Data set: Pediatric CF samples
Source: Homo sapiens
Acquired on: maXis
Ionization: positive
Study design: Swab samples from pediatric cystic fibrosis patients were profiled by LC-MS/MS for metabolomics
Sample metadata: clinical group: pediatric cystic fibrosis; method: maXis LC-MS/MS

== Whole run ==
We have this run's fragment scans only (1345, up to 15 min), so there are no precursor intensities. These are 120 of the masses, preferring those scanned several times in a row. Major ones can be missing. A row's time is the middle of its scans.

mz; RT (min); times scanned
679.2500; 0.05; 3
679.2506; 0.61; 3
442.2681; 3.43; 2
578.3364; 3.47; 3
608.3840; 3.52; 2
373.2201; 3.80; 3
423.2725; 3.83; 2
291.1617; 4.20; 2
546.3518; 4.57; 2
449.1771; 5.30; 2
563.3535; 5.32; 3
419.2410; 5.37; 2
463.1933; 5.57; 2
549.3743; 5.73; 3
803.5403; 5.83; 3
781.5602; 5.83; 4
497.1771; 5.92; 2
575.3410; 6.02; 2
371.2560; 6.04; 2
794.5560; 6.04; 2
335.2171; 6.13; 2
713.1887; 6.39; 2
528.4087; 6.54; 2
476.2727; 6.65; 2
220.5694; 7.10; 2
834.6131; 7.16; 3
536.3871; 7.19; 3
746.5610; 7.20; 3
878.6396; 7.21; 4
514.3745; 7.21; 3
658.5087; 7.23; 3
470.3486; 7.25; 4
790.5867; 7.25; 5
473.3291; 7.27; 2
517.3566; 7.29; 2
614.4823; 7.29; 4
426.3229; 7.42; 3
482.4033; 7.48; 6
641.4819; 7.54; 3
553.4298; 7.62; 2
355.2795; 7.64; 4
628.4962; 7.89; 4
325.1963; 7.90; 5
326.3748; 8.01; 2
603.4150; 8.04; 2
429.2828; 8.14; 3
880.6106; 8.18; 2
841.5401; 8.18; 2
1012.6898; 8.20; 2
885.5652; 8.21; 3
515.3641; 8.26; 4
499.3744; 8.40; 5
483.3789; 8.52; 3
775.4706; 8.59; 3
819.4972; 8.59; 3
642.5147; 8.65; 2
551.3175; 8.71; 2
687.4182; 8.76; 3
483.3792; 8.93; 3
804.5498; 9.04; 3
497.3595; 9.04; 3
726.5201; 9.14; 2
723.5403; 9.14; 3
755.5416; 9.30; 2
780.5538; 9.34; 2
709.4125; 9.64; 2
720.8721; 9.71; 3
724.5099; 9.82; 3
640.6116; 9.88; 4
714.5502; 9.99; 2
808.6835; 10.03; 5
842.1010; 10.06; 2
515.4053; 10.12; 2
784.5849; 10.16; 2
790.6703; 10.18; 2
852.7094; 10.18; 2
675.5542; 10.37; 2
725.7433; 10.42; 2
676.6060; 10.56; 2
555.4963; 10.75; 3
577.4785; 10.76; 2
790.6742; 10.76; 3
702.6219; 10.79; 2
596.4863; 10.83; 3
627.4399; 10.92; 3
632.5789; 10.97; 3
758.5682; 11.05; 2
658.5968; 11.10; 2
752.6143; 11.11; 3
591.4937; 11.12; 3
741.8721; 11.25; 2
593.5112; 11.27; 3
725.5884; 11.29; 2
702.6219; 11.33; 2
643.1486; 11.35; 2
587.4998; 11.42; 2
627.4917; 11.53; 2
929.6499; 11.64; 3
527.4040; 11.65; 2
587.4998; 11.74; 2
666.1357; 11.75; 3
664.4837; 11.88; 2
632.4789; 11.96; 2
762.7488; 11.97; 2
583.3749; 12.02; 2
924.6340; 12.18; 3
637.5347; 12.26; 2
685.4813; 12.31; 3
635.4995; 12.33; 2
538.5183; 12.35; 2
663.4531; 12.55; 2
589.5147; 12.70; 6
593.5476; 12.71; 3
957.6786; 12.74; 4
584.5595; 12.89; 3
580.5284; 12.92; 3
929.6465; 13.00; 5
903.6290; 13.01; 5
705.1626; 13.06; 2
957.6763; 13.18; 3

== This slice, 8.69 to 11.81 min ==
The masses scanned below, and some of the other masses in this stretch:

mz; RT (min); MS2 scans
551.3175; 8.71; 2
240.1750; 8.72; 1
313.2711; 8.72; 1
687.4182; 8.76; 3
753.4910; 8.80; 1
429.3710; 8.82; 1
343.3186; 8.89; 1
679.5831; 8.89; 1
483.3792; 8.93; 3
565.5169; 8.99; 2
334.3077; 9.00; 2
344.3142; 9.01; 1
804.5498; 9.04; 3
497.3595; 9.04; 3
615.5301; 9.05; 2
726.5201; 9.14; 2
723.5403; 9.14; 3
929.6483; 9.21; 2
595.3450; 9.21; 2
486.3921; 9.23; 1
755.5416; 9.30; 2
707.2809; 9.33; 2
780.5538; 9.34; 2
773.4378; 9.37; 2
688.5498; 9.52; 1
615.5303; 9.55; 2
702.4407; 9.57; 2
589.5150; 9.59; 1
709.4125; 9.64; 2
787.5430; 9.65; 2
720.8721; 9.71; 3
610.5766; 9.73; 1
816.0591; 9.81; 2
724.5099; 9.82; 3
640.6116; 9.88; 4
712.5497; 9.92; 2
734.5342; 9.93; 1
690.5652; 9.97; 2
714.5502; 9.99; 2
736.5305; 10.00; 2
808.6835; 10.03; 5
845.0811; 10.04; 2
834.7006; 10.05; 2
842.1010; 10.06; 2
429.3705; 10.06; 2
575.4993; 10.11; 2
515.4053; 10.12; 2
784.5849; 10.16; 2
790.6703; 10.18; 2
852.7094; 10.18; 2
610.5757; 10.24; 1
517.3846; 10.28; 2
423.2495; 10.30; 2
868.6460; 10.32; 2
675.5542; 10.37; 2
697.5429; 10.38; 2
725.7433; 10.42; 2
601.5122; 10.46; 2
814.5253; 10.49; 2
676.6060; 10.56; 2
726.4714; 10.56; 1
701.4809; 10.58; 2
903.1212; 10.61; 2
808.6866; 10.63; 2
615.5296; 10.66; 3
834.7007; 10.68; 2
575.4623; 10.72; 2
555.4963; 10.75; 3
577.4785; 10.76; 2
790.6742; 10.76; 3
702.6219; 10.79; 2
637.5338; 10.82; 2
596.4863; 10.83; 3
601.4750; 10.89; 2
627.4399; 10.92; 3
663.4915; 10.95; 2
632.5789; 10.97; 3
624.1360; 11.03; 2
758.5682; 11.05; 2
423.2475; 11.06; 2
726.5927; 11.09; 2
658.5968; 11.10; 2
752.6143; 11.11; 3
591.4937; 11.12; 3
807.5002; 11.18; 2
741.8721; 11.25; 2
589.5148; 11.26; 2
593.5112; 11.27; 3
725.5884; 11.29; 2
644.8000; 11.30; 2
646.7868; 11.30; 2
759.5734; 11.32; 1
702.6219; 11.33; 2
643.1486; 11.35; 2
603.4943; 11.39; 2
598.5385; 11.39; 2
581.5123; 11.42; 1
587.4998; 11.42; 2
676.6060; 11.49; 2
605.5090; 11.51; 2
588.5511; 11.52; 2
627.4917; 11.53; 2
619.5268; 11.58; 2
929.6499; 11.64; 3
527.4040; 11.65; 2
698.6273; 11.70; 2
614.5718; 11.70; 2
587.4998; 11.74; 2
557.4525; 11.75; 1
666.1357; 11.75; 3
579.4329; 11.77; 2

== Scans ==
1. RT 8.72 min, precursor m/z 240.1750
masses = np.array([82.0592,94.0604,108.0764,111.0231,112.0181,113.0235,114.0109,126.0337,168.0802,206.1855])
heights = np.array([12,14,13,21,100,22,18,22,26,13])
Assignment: Candidate ion formulas, none certain: C17H22N+, score 0.31. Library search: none.

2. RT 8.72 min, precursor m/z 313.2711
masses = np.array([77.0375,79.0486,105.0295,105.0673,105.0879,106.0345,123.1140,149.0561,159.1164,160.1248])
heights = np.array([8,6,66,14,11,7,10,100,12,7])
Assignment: Fragments with one fitting formula: 77.0375 C6H5+. No confident formula. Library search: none.

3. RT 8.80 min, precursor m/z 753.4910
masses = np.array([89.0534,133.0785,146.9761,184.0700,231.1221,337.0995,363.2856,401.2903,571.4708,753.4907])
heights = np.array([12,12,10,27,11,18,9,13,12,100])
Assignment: No confident formula. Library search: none.

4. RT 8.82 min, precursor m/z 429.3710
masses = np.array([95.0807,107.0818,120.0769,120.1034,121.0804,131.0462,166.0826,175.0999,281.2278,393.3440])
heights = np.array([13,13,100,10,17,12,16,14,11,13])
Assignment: Best ion formula, uncertain: C29H49O2+. Much of the strong signal is not assigned to this ion.

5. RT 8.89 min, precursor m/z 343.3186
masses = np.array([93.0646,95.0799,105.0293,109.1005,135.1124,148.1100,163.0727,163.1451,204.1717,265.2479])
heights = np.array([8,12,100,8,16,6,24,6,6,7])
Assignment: Fragments with one fitting formula: 135.1124 C5H15N2O2+, 109.1005 C8H13+. No confident formula. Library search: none.

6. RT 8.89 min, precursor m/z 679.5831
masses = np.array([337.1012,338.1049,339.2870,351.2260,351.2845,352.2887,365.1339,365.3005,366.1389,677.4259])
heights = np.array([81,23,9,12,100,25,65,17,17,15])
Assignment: Fragments: 365.3005 C21H42NaO3+, 351.2845 C20H40NaO3+. The ion is C40H80NaO6+.

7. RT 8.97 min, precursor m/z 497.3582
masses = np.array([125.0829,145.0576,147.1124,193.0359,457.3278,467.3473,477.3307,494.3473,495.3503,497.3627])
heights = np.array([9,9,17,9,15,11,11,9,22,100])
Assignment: Losses from the precursor: CH2O to 467.3473. Fragments with one fitting formula: 147.1124 C6H15N2O2+. No confident formula. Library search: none.

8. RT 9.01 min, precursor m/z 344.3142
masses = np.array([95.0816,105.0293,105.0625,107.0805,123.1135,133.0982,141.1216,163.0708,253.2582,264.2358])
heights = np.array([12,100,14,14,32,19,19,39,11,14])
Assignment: Best ion formula, uncertain: C20H42NO3+. Much of the strong signal is not assigned to this ion.

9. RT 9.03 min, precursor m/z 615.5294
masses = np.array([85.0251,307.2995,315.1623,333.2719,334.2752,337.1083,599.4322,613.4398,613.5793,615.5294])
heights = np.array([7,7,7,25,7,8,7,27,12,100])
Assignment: Best ion formula, uncertain: C38H72NaO4+. This ion alone may not settle the call.

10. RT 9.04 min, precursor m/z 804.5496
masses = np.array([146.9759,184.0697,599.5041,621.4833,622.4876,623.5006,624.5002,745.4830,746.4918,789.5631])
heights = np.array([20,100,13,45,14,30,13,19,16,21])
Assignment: Best ion formula, uncertain: C46H79NO8P+.

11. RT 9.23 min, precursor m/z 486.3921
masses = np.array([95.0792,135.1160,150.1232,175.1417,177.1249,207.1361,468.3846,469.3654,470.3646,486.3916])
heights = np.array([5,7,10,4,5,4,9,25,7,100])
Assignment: Losses from the precursor: NH3 to 469.3654. Assigned product ions: 469.3654 C31H49O3+, 468.3846 C31H50NO2+, 135.1160 C10H15+. Best ion formula, uncertain: C31H52NO3+.

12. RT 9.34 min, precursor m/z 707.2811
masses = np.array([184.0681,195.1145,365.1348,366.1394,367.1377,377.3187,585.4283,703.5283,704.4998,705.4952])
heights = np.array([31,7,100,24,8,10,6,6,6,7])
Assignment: Best ion formula, uncertain: C40H44NaO10+. Estimated probability 0.79.

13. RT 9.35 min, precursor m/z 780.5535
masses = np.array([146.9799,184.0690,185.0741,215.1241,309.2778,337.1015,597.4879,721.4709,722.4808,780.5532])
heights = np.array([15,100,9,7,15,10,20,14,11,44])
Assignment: Best ion formula, uncertain: C42H80NNaO8P+.

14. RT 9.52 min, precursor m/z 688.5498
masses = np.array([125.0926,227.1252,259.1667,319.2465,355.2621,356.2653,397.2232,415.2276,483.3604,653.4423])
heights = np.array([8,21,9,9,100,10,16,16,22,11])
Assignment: Best ion formula, uncertain: C42H74NO6+. The call may need more than this one scan. Estimated probability 0.57.

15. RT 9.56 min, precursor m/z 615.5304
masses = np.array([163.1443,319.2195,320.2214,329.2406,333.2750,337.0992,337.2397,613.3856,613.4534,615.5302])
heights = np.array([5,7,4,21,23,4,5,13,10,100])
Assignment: Best ion formula, uncertain: C38H72NaO4+. This ion alone may not settle the call.

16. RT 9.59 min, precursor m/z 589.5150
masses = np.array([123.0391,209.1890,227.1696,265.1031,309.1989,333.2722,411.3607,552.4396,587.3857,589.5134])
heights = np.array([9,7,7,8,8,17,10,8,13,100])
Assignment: The ion is C36H70NaO4+. This ion alone may not settle the call.

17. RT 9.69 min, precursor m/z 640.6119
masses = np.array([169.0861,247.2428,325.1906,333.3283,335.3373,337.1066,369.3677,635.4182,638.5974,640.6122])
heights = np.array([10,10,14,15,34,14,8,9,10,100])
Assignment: Fragments with one fitting formula: 169.0861 C9H13O3+. No confident formula. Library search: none.

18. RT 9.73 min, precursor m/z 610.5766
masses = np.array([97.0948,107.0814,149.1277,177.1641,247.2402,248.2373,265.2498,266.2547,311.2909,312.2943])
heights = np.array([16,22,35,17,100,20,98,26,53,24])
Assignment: The ion is C38H76NO4+. Much of the strong signal is not assigned to this ion.

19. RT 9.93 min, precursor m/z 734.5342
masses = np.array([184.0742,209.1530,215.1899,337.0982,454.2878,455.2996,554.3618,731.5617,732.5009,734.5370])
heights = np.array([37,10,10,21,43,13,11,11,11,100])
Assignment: No confident formula. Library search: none.

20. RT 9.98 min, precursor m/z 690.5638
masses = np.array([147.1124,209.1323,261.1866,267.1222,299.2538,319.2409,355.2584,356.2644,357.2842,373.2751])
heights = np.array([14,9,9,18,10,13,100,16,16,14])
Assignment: Best ion formula, uncertain: C42H76NO6+. This scan alone may not settle the call. Much of the strong signal is not assigned to this ion.

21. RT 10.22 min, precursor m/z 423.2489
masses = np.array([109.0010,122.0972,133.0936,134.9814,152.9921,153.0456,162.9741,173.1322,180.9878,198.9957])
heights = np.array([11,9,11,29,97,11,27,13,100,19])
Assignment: C20H40O7P+; most likely C20H39O7P as [M+H]+. No structure assigned. Much of the strong signal is not assigned to this ion.

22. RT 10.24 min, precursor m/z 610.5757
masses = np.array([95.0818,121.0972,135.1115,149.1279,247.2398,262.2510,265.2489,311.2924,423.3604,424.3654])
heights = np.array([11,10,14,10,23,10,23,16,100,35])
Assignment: Best ion formula, uncertain: C38H76NO4+. Much of the strong signal is not assigned to this ion.

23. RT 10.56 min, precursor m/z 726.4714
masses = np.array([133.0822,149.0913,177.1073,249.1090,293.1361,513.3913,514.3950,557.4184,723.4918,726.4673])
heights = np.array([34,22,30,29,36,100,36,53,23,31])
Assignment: Fragments with one fitting formula: 149.0913 C5H13N2O3+. No confident formula. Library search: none.

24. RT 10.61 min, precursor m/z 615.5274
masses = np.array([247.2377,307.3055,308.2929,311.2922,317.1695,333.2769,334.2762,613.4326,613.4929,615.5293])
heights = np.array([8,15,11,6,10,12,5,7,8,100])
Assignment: Best ion formula, uncertain: C38H72NaO4+. This ion alone may not settle the call.

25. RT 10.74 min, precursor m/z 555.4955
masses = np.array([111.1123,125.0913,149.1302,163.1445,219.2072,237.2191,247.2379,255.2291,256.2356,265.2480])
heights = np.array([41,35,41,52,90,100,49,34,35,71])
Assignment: Best ion formula, uncertain: C34H67O5+. Much of the strong signal is not assigned to this ion.

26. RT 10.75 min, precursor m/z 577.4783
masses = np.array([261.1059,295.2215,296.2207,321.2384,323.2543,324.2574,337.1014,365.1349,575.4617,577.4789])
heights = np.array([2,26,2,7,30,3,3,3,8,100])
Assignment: The ion is C34H66NaO5+. This ion alone may not settle the call.

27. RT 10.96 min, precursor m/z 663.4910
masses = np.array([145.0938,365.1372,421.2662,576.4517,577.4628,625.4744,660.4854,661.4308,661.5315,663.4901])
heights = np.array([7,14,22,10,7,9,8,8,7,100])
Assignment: Best ion formula, uncertain: C36H68N2NaO7+. The call may need more than this one scan.

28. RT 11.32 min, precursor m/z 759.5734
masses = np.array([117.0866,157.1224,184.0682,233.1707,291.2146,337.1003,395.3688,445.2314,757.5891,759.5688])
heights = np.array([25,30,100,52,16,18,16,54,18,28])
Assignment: Fragments with one fitting formula: 157.1224 C9H17O2+. No confident formula. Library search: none.

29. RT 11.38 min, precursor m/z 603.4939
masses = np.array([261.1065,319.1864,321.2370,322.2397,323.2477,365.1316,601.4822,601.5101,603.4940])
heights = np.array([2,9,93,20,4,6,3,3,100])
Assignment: Best ion formula, uncertain: C36H68NaO5+. This ion alone may not settle the call.

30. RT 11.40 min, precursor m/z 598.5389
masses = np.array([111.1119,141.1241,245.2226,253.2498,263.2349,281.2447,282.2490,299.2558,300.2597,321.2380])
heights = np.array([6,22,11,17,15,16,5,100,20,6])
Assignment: Best ion formula, uncertain: C36H72NO5+. This scan alone may not settle the call. Estimated probability 0.73.

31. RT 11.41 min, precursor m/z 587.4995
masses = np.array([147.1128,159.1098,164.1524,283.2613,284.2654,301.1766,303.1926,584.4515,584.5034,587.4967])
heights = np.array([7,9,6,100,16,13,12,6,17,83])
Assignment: Best ion formula, uncertain: C36H68NaO4+. This scan alone may not settle the call. Estimated probability 0.85.

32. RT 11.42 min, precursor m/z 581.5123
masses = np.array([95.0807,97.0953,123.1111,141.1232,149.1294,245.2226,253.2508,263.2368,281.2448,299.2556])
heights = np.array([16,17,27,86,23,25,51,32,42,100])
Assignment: Best ion formula, uncertain: C36H69O5+.

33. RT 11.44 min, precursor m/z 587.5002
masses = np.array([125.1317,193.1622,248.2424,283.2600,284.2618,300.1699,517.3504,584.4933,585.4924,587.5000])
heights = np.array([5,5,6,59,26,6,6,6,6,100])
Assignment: Best ion formula, uncertain: C36H68NaO4+. This scan alone may not settle the call.

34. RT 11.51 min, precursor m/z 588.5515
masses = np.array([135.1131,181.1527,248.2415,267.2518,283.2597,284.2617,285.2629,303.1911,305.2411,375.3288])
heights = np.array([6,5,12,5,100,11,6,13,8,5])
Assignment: Best ion formula, uncertain: C35H74NO5+. This scan alone may not settle the call.

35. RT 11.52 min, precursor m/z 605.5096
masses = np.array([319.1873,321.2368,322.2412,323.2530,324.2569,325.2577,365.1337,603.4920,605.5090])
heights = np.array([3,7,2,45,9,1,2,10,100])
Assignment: Best ion formula, uncertain: C36H70NaO5+. This ion alone may not settle the call.

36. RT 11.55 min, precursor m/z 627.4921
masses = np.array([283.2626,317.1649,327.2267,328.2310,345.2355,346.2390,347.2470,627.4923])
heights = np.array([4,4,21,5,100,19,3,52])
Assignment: Best ion formula, uncertain: C38H68NaO5+. This ion alone may not settle the call. Much of the strong signal is not assigned to this ion.

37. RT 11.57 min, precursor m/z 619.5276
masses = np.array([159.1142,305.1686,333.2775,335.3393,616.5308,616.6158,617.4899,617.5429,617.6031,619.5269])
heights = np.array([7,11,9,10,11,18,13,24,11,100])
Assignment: Best ion formula, uncertain: C37H72NaO5+. This ion alone may not settle the call.

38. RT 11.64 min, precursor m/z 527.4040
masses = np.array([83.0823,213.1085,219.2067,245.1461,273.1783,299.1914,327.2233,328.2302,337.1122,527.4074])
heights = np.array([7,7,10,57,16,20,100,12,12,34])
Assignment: Best ion formula, uncertain: C32H56NaO4+. This ion alone may not settle the call. Much of the strong signal is not assigned to this ion.

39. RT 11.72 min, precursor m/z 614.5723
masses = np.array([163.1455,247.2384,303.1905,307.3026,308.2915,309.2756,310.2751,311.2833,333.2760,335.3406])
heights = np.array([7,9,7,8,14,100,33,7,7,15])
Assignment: Best ion formula, uncertain: C37H76NO5+. This scan alone may not settle the call. Much of the strong signal is not assigned to this ion.

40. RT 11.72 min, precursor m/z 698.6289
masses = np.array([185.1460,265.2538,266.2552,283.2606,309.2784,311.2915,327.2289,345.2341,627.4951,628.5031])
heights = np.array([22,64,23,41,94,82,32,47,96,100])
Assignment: Best ion formula, uncertain: C42H84NO6+. This scan alone may not settle the call. Much of the strong signal is not assigned to this ion.

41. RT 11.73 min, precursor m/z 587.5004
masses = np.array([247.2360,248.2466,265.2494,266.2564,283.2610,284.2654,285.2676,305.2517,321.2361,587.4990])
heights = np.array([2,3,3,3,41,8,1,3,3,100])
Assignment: Best ion formula, uncertain: C36H68NaO4+. This scan alone may not settle the call. Estimated probability 0.88.

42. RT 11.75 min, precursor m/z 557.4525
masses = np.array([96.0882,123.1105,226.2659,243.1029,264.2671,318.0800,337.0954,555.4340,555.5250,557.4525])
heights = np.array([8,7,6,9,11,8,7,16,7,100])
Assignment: Best ion formula, uncertain: C34H62NaO4+. This ion alone may not settle the call.

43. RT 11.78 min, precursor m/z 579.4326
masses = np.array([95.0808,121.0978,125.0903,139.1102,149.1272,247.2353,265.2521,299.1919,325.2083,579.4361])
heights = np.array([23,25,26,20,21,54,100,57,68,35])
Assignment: Fragments with one fitting formula: 149.1272 C6H17N2O2+. No confident formula. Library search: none.

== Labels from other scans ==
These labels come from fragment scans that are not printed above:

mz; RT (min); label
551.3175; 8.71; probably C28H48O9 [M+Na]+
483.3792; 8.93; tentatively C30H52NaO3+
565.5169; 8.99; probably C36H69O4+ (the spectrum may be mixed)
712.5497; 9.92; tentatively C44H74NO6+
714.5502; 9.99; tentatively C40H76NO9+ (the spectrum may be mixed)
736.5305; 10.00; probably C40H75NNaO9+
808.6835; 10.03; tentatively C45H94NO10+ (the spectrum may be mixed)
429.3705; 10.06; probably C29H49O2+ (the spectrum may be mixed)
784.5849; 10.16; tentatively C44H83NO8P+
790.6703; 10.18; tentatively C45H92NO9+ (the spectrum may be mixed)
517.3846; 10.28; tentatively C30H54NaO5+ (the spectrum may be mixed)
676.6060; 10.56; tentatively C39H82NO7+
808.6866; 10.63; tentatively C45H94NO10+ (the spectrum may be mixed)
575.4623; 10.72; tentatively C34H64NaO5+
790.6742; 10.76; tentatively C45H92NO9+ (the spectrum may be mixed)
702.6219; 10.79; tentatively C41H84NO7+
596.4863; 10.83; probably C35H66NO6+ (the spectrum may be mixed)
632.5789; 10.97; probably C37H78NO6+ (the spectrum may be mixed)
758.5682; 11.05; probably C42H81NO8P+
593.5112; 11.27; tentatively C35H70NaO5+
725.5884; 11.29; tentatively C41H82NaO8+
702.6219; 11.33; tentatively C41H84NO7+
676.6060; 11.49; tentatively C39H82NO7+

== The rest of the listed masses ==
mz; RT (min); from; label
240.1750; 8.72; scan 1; no label
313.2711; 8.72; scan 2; no label
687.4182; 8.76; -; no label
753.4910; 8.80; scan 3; no label
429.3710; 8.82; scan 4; tentatively C29H49O2+ (the spectrum may be mixed)
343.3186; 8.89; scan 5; no label
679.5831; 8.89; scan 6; probably C40H80NaO6+
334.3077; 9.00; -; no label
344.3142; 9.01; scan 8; tentatively C20H42NO3+ (the spectrum may be mixed)
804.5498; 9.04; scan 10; tentatively C46H79NO8P+
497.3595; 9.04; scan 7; no label
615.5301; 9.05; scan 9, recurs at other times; tentatively C38H72NaO4+ (perhaps background, or a peak's tail)
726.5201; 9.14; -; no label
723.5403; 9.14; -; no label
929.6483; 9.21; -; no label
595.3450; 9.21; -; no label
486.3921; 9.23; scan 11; tentatively C31H52NO3+
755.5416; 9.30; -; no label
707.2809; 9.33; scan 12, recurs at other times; tentatively C40H44NaO10+ (perhaps background, or a peak's tail)
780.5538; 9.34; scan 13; tentatively C42H80NNaO8P+
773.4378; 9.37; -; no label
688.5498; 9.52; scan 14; tentatively C42H74NO6+
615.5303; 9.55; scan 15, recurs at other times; tentatively C38H72NaO4+ (perhaps background, or a peak's tail)
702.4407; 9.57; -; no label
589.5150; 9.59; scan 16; probably C36H70NaO4+
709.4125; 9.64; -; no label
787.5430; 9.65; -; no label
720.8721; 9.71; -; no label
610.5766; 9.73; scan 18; probably C38H76NO4+ (the spectrum may be mixed)
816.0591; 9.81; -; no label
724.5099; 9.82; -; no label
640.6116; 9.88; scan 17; no label
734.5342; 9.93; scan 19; no label
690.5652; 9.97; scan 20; tentatively C42H76NO6+ (the spectrum may be mixed)
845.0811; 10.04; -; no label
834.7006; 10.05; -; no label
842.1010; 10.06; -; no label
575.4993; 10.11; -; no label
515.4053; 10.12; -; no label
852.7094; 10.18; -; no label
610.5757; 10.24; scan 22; tentatively C38H76NO4+ (the spectrum may be mixed)
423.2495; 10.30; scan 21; probably C20H39O7P [M+H]+ (the spectrum may be mixed)
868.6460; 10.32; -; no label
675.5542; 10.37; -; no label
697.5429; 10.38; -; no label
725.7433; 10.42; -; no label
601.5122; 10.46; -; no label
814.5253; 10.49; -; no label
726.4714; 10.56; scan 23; no label
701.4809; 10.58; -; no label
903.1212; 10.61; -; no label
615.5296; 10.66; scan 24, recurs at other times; tentatively C38H72NaO4+ (perhaps background, or a peak's tail)
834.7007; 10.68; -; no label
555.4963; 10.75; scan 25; tentatively C34H67O5+ (the spectrum may be mixed)
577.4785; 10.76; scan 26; probably C34H66NaO5+
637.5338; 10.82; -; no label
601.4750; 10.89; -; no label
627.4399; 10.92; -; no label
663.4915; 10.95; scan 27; tentatively C36H68N2NaO7+
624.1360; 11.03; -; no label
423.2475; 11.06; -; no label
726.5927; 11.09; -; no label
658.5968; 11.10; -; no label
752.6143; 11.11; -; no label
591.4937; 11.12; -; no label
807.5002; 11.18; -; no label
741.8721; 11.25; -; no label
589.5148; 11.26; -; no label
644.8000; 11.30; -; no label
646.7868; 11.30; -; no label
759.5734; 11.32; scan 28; no label
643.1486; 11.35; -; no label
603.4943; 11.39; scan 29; tentatively C36H68NaO5+
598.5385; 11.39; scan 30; tentatively C36H72NO5+
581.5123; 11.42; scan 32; tentatively C36H69O5+
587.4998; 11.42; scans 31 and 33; tentatively C36H68NaO4+
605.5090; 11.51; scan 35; tentatively C36H70NaO5+
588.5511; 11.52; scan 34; tentatively C35H74NO5+
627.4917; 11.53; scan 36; tentatively C38H68NaO5+ (the spectrum may be mixed)
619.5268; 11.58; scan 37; tentatively C37H72NaO5+
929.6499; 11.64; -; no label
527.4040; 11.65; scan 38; tentatively C32H56NaO4+ (the spectrum may be mixed)
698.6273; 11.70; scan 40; tentatively C42H84NO6+ (the spectrum may be mixed)
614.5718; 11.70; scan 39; tentatively C37H76NO5+ (the spectrum may be mixed)
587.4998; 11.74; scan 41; tentatively C36H68NaO4+
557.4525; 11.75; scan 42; tentatively C34H62NaO4+
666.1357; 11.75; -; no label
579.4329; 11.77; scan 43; no label